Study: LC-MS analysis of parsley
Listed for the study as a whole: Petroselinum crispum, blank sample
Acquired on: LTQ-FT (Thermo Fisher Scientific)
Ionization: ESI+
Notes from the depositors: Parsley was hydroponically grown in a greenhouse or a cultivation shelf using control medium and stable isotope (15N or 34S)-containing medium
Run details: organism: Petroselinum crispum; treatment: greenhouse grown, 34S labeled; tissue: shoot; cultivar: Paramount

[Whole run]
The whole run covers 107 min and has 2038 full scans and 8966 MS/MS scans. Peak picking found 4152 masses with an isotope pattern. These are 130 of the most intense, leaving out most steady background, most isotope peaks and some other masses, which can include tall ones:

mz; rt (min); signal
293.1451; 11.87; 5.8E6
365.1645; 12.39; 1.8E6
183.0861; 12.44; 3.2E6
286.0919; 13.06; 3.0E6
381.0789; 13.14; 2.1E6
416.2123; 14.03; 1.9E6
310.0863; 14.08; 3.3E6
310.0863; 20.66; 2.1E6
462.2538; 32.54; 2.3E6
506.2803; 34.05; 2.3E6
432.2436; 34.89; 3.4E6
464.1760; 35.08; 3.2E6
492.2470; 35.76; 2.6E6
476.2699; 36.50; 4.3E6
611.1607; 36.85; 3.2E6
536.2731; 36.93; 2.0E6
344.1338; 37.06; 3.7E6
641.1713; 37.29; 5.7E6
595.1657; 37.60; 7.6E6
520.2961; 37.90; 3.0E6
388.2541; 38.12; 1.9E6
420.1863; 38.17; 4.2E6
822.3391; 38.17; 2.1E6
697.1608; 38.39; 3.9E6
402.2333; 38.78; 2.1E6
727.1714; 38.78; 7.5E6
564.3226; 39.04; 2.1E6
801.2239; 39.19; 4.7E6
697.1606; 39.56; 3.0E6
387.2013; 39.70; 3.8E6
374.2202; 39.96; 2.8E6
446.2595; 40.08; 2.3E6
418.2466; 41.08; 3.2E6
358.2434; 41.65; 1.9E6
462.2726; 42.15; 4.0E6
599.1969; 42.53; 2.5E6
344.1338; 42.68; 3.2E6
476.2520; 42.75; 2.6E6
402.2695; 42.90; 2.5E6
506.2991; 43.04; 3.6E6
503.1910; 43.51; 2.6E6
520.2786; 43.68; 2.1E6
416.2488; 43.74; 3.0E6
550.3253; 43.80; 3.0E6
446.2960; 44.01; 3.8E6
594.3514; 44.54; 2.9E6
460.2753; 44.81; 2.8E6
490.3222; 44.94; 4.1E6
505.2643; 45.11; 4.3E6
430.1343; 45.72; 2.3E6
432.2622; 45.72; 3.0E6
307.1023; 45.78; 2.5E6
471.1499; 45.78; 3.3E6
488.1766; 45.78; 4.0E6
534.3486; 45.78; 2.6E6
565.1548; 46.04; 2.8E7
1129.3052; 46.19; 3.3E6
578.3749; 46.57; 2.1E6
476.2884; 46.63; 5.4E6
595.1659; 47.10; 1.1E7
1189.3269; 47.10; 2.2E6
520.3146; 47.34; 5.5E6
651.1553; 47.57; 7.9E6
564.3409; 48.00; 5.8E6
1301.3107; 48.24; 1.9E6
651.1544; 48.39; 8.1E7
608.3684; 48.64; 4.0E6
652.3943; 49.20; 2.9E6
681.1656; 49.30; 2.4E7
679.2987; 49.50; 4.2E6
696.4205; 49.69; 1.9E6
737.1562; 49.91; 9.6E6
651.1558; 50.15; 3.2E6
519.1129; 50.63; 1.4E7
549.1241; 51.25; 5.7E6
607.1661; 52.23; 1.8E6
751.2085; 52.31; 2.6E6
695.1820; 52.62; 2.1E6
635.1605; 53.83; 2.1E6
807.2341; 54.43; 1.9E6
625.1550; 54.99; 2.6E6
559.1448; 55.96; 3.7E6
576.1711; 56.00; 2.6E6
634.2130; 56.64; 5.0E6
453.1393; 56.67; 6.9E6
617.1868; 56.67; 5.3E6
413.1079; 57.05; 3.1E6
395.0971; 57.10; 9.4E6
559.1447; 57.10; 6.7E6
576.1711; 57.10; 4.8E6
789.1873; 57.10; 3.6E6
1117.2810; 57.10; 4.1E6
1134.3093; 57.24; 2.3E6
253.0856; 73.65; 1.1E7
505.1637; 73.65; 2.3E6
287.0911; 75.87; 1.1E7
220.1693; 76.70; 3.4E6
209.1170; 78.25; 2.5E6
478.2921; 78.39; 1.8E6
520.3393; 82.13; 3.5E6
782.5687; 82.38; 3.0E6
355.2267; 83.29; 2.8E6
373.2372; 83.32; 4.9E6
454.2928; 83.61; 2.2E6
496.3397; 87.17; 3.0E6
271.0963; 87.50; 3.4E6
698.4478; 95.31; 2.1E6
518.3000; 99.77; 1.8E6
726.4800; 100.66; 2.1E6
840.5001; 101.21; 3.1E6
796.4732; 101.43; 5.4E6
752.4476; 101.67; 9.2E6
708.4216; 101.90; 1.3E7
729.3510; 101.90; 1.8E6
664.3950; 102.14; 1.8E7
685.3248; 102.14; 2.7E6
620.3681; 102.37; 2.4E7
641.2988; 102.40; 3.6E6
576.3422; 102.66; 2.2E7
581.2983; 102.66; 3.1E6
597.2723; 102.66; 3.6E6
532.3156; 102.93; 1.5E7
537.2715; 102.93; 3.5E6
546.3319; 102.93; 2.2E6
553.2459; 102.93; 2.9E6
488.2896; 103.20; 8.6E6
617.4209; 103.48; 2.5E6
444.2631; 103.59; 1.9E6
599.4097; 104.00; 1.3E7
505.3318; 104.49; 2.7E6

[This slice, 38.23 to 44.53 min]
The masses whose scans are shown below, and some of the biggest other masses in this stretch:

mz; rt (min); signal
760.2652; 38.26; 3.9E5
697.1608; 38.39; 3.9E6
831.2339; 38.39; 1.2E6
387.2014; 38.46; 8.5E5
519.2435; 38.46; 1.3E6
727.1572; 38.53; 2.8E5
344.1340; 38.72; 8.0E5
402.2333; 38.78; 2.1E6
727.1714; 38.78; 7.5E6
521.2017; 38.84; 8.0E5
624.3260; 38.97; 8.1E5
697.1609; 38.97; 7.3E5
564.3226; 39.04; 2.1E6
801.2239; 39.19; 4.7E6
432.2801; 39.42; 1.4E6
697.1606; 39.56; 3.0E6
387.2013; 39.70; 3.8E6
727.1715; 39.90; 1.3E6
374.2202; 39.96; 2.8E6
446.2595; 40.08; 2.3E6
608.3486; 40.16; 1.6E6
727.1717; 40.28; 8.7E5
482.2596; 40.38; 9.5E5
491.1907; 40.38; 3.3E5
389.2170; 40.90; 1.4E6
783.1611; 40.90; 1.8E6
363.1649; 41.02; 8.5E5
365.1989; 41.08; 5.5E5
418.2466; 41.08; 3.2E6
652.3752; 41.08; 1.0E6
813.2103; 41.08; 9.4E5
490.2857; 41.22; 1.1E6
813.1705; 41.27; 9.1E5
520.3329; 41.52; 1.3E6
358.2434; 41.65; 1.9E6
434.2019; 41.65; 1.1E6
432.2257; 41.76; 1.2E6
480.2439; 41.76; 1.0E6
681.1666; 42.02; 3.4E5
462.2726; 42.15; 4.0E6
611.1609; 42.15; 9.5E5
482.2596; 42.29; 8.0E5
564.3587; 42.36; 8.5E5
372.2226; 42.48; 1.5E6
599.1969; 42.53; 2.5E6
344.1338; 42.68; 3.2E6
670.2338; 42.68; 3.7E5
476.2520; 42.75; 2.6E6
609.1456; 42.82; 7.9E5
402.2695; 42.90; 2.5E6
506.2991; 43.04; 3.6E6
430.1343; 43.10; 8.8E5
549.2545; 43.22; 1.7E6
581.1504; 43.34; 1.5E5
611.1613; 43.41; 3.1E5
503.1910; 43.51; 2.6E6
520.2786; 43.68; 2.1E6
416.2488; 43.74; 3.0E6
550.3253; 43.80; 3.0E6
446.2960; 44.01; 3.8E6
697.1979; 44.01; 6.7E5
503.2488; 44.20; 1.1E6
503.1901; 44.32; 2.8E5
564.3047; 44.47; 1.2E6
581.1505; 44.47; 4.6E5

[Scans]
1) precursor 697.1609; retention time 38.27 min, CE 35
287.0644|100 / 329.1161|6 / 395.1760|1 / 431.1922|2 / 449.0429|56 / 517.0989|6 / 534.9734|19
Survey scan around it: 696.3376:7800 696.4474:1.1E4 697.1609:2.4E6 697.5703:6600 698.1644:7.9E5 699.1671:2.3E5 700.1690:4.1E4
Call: Composition C30H33O19+; not identified further. This scan alone may not settle the call. Much of the strong signal is not assigned to this ion.

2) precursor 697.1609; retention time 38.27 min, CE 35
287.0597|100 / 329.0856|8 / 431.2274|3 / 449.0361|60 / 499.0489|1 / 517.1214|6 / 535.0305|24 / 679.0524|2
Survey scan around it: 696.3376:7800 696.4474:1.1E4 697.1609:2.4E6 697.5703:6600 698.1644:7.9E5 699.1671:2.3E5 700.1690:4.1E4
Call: Ion formula probably C30H33O19+. Confidence 0.59.
Assigned peaks: 287.0597 C8H15O11+ | 329.0856 C14H17O9+ | 449.0361 C19H13O13+
Chance of each structure: 0.16 Cyanidin 3-O-(6''-malonyl-3''-glucosyl-glucoside), O=C(O)CC(=O)OCC1OC(Oc2cc3c(O)cc(O)cc3[o+]c2-c2ccc(O)c(O)c2)C(O)C(OC2OC(CO)C(O)C(O)C2O)C1O as [M]+ | 0.04 Luteolin 7-O-(6''-O-malonyl)-diglucoside, O=C(O)CC(=O)OCC1OC(OCC2OC(Oc3cc(O)c4c(=O)cc(-c5ccc(O)c(O)c5)oc4c3)C(O)C(O)C2O)C(O)C(O)C1O as [M+H]+ | 0.03 Kaempferol 3-(6''-malonylglucoside)-7-glucoside, O=C(O)CC(=O)OCC1OC(Oc2c(-c3ccc(O)cc3)oc3cc(OC4OC(CO)C(O)C(O)C4O)cc(O)c3c2=O)C(O)C(O)C1O as [M+H]+ | 0.77 something else

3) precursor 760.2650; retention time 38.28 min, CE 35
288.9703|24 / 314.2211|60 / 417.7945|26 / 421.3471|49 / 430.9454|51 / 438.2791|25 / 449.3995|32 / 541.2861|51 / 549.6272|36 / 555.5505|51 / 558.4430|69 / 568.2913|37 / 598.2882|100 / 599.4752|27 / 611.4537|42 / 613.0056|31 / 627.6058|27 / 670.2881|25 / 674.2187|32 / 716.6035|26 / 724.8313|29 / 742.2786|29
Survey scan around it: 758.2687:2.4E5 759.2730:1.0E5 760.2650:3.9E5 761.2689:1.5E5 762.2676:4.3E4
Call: Ion formula probably C33H46NO19+.

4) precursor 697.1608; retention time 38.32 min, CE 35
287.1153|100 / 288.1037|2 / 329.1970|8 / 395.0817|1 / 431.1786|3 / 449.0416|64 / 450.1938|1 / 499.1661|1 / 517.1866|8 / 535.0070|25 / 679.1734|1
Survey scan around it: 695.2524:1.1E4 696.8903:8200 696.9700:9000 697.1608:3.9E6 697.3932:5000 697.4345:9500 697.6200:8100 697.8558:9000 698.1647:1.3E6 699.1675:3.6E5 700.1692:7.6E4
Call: Composition C30H33O19+; not identified further. This scan alone may not settle the call.

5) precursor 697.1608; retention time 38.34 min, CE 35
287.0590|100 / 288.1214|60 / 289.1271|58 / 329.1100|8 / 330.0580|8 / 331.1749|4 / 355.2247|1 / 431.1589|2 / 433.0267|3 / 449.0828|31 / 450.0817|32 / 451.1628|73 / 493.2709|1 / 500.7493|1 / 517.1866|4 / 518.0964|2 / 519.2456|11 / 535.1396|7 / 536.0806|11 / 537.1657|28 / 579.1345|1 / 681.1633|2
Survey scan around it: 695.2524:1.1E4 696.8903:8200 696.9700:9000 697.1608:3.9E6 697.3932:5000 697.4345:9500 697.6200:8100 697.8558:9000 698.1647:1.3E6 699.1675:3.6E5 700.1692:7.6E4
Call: Composition C30H33O19+; not identified further. This scan alone may not settle the call.

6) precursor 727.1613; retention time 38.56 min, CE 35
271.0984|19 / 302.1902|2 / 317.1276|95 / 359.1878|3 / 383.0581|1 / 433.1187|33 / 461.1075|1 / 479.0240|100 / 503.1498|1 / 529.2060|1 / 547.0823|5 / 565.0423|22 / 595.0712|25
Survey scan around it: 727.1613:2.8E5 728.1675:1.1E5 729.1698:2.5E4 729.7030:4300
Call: Candidate ion formulas, none certain: C33H31N2O17+, score 0.24.

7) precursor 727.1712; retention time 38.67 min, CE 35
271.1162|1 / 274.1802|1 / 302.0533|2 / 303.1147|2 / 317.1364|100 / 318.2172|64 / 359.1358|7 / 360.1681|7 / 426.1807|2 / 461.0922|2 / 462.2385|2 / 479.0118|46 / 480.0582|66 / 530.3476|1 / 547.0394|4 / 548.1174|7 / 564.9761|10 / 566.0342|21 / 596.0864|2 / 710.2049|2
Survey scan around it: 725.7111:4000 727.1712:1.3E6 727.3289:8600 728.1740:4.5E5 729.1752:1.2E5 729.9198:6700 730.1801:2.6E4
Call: No annotation.

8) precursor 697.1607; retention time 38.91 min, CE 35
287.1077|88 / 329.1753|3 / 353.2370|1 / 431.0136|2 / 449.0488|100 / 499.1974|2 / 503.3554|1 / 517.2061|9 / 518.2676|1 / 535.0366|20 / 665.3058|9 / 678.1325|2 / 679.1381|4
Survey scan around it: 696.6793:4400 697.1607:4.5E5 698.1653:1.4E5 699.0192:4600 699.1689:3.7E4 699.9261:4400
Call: Ion formula probably C30H33O19+. This scan alone may not settle the call. Confidence 0.80.
Assigned peaks: 287.1077 C20H15O2+ | 535.0366 C22H15O16+ loss of C8H18O3

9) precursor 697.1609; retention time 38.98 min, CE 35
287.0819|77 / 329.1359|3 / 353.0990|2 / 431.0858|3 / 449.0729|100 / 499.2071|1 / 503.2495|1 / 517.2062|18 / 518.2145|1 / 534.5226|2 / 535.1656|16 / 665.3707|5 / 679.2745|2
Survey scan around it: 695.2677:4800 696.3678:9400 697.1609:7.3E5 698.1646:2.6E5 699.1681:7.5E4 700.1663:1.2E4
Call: Ion formula probably C30H33O19+. This scan alone may not settle the call. Confidence 0.80.
Assigned peaks: 449.0729 C20H17O12+

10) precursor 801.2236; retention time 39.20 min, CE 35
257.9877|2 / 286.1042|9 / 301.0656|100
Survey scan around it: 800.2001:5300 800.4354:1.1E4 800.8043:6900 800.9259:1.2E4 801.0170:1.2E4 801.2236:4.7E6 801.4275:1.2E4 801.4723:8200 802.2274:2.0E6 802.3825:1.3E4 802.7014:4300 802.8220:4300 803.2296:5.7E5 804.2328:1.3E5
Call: Ion formula probably C38H41O19+. Confidence 0.64.

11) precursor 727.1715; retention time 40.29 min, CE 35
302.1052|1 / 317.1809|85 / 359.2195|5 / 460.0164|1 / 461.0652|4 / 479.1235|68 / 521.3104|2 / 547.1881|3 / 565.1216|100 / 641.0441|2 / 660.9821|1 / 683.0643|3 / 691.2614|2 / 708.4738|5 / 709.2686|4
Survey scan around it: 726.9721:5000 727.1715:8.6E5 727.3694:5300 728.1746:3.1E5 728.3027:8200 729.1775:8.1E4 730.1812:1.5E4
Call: Ion formula probably C31H35O20+.

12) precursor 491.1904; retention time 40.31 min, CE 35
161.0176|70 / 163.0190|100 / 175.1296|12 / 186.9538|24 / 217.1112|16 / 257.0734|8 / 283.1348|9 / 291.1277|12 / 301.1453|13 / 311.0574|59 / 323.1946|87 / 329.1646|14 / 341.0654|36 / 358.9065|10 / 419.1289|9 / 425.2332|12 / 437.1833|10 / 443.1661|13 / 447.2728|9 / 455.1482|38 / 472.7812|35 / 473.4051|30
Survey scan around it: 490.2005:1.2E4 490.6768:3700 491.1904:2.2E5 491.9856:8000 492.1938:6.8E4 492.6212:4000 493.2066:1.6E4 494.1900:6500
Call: Candidate ion formulas, none certain: C24H29F2N4O3S+, score 0.20.

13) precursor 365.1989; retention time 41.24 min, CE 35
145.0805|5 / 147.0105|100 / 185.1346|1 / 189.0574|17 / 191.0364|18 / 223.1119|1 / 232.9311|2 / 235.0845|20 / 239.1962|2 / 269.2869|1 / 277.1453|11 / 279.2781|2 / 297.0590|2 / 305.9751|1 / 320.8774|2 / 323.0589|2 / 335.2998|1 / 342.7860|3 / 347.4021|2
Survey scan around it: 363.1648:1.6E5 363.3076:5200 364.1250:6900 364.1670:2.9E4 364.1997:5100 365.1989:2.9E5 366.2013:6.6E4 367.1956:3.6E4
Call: Candidate ion formulas, none certain: C17H33O6S+, score 0.13.

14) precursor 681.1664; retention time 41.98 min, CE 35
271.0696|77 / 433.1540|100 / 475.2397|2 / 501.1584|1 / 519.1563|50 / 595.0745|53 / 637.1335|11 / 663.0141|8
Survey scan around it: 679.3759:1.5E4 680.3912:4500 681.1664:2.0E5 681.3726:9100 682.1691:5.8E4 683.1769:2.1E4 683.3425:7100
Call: Ion formula probably C30H33O18+. This scan alone may not settle the call.

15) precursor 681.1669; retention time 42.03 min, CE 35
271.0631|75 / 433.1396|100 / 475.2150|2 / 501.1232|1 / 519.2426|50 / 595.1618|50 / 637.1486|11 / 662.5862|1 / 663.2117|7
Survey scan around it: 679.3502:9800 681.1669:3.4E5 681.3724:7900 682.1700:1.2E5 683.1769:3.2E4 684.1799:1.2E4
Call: Ion formula probably C30H33O18+. This scan alone may not settle the call.

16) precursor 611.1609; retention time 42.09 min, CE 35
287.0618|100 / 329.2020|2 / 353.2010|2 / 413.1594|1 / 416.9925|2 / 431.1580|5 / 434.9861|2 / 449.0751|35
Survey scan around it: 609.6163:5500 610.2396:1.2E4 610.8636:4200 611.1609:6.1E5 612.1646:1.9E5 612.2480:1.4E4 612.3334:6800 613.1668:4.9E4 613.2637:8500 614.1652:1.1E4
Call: Ion formula probably C27H31O16+. Confidence 0.63.
Assigned peaks: 287.0618 C8H15O11+
Chance of each structure for C27H30O16 [M+H]+: 0.13 RUTIN, CC1OC(OCC2OC(Oc3c(-c4ccc(O)c(O)c4)oc4cc(O)cc(O)c4c3=O)C(O)C(O)C2O)C(O)C(O)C1O | 0.03 Cyanidin-3,5-di-O-glucoside, [O-]c1cc(-c2[o+]c3cc(O)cc(OC4OC(CO)C(O)C(O)C4O)c3cc2OC2OC(CO)C(O)C(O)C2O)ccc1O | 0.84 something else

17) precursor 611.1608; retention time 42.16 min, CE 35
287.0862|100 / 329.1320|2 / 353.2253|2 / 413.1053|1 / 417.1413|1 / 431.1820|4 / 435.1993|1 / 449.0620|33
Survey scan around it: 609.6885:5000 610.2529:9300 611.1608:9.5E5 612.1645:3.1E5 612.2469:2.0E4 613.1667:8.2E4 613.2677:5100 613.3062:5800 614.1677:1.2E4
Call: Composition C27H31O16+; not identified further. Confidence 0.99.

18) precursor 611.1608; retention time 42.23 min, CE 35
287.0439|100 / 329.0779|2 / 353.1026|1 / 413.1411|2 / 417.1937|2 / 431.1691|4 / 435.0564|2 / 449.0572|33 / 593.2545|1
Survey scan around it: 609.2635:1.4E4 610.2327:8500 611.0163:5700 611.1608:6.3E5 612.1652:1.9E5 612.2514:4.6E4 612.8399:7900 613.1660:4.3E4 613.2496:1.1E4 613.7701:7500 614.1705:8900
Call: Composition C27H31O16+; not identified further. This scan alone may not settle the call. Much of the strong signal is not assigned to this ion.

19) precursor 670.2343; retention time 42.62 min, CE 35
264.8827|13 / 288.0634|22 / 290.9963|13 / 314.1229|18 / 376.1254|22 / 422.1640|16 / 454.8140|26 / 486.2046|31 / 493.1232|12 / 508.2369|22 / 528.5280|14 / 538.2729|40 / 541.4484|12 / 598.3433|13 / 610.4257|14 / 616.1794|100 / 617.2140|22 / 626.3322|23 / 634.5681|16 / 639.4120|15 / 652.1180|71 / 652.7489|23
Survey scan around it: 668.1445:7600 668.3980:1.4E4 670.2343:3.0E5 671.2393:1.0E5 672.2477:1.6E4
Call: Ion formula probably C30H40NO16+. Much of the strong signal is not assigned to this ion.

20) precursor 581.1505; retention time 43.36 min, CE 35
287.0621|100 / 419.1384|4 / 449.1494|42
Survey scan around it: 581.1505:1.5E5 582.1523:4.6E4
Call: Composition C26H29O15+; not identified further. This scan alone may not settle the call. Confidence 0.92.
Assigned peaks: 287.0621 C8H15O11+
Chance of each structure: 0.29 Cyanidine-3-O-sambubioside, OCC1OC(Oc2cc3c(O)cc(O)cc3[o+]c2-c2ccc(O)c(O)c2)C(OC2OCC(O)C(O)C2O)C(O)C1O as [M]+ | 0.03 O=c1c(OC2OC(CO)C(O)C(OC3OCC(O)C(O)C3O)C2O)c(-c2ccc(O)cc2)oc2cc(O)cc(O)c12 as [M+H]+ | 0.68 something else

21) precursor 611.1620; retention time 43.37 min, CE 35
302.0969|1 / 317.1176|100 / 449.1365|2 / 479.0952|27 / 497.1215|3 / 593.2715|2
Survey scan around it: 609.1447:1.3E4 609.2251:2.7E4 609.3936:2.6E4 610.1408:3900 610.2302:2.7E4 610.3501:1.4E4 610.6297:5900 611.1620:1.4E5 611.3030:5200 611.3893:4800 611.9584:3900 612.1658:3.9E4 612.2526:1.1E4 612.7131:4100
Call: Ion formula probably C27H31O16+. This scan alone may not settle the call. Confidence 0.77.
Assigned peaks: 317.1176 C21H17O3+

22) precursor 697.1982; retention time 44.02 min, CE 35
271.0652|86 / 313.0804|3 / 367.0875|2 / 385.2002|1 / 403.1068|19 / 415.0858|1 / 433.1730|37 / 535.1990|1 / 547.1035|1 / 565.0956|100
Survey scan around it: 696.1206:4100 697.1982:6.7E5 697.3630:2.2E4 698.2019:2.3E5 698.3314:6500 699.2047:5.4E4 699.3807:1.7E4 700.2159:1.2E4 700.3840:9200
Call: Candidate ion formulas, none certain: C32H33N4O14+, score 0.10.

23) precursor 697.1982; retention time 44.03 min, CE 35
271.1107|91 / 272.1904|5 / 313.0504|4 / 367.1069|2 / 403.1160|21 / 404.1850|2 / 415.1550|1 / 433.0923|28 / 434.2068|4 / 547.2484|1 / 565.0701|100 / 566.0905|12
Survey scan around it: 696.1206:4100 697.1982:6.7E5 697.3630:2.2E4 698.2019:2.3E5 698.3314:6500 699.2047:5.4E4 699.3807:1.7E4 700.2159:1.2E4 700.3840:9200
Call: Candidate ion formulas, none certain: C23H43N2O18P2+, score 0.12.

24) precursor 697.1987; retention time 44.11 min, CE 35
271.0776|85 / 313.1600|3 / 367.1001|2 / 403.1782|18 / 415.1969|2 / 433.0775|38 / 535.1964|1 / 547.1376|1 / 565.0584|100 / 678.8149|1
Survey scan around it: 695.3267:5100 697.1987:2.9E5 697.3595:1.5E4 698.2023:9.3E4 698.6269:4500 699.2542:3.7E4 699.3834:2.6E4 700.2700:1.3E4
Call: Candidate ion formulas, none certain: C32H33N4O14+, score 0.10.

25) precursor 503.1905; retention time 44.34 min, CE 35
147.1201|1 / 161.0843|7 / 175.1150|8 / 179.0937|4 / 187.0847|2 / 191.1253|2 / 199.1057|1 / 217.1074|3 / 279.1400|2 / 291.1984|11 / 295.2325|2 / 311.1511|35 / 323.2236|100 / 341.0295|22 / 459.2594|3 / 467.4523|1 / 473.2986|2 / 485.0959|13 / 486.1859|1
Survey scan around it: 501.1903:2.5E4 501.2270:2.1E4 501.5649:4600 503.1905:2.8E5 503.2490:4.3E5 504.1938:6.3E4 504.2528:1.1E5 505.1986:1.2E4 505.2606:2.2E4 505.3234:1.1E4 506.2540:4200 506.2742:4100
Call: No confident match or formula. The spectrum may be mixed.

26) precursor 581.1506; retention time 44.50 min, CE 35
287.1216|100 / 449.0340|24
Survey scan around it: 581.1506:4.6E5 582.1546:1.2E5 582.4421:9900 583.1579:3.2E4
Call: Ion formula probably C26H29O15+. This scan alone may not settle the call. Much of the strong signal is not assigned to this ion.

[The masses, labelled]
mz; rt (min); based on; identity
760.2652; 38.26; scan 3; tentatively C33H46NO19+
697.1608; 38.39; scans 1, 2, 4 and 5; probably C30H33O19+ (the spectrum may be mixed)
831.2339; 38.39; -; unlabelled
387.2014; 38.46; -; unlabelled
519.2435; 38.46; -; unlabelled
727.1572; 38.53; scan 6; unlabelled
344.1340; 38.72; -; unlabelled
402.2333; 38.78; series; probably an ethoxylated polymer, in a series 44.026 Da apart in neutral mass
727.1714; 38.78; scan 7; unlabelled
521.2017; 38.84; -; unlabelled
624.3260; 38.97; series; probably an ethoxylated polymer, in a series 44.026 Da apart in neutral mass
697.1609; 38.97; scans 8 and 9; tentatively C30H33O19+
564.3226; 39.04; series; probably an ethoxylated polymer, in a series 44.026 Da apart in neutral mass
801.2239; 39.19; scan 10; tentatively C38H41O19+
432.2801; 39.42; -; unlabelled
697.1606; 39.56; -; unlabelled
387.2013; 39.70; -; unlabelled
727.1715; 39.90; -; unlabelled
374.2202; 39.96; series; probably an ethoxylated polymer, in a series 44.026 Da apart in neutral mass
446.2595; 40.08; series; probably an ethoxylated polymer, in a series 44.026 Da apart in neutral mass
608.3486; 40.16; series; probably an ethoxylated polymer, in a series 44.026 Da apart in neutral mass
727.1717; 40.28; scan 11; tentatively C31H35O20+
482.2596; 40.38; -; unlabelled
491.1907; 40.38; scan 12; unlabelled
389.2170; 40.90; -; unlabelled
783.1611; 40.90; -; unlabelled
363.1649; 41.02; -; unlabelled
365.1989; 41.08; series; probably an ethoxylated polymer, in a series 44.026 Da apart in neutral mass
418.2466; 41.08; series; probably an ethoxylated polymer, in a series 44.026 Da apart in neutral mass
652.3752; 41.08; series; probably an ethoxylated polymer, in a series 44.026 Da apart in neutral mass
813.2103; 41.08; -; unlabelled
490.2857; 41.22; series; probably an ethoxylated polymer, in a series 44.026 Da apart in neutral mass
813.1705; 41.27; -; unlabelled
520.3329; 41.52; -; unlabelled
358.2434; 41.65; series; probably an ethoxylated polymer, in a series 44.026 Da apart in neutral mass
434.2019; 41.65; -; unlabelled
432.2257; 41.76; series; probably an ethoxylated polymer, in a series 44.026 Da apart in neutral mass
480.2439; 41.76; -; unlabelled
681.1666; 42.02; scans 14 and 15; tentatively C30H33O18+
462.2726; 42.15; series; probably an ethoxylated polymer, in a series 44.026 Da apart in neutral mass
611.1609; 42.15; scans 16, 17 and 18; tentatively C27H31O16+
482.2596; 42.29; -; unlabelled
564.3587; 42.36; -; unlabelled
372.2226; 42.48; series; probably an ethoxylated polymer, in a series 44.026 Da apart in neutral mass
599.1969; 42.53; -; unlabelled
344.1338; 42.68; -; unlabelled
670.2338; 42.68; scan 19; tentatively C30H40NO16+ (the spectrum may be mixed)
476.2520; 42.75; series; probably an ethoxylated polymer, in a series 44.026 Da apart in neutral mass
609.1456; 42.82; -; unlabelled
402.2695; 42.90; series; probably an ethoxylated polymer, in a series 44.026 Da apart in neutral mass
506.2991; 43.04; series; probably an ethoxylated polymer, in a series 44.026 Da apart in neutral mass
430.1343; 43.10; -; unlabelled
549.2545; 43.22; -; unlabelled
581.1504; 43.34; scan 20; probably C26H29O15+
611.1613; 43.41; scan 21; tentatively C27H31O16+
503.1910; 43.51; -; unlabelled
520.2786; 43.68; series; probably an ethoxylated polymer, in a series 44.026 Da apart in neutral mass
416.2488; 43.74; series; probably an ethoxylated polymer, in a series 44.026 Da apart in neutral mass
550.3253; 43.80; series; probably an ethoxylated polymer, in a series 44.026 Da apart in neutral mass
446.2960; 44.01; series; probably an ethoxylated polymer, in a series 44.026 Da apart in neutral mass
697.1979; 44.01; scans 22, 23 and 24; unlabelled
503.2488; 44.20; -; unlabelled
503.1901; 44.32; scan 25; unlabelled
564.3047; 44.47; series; probably an ethoxylated polymer, in a series 44.026 Da apart in neutral mass
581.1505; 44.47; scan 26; tentatively C26H29O15+ (the spectrum may be mixed)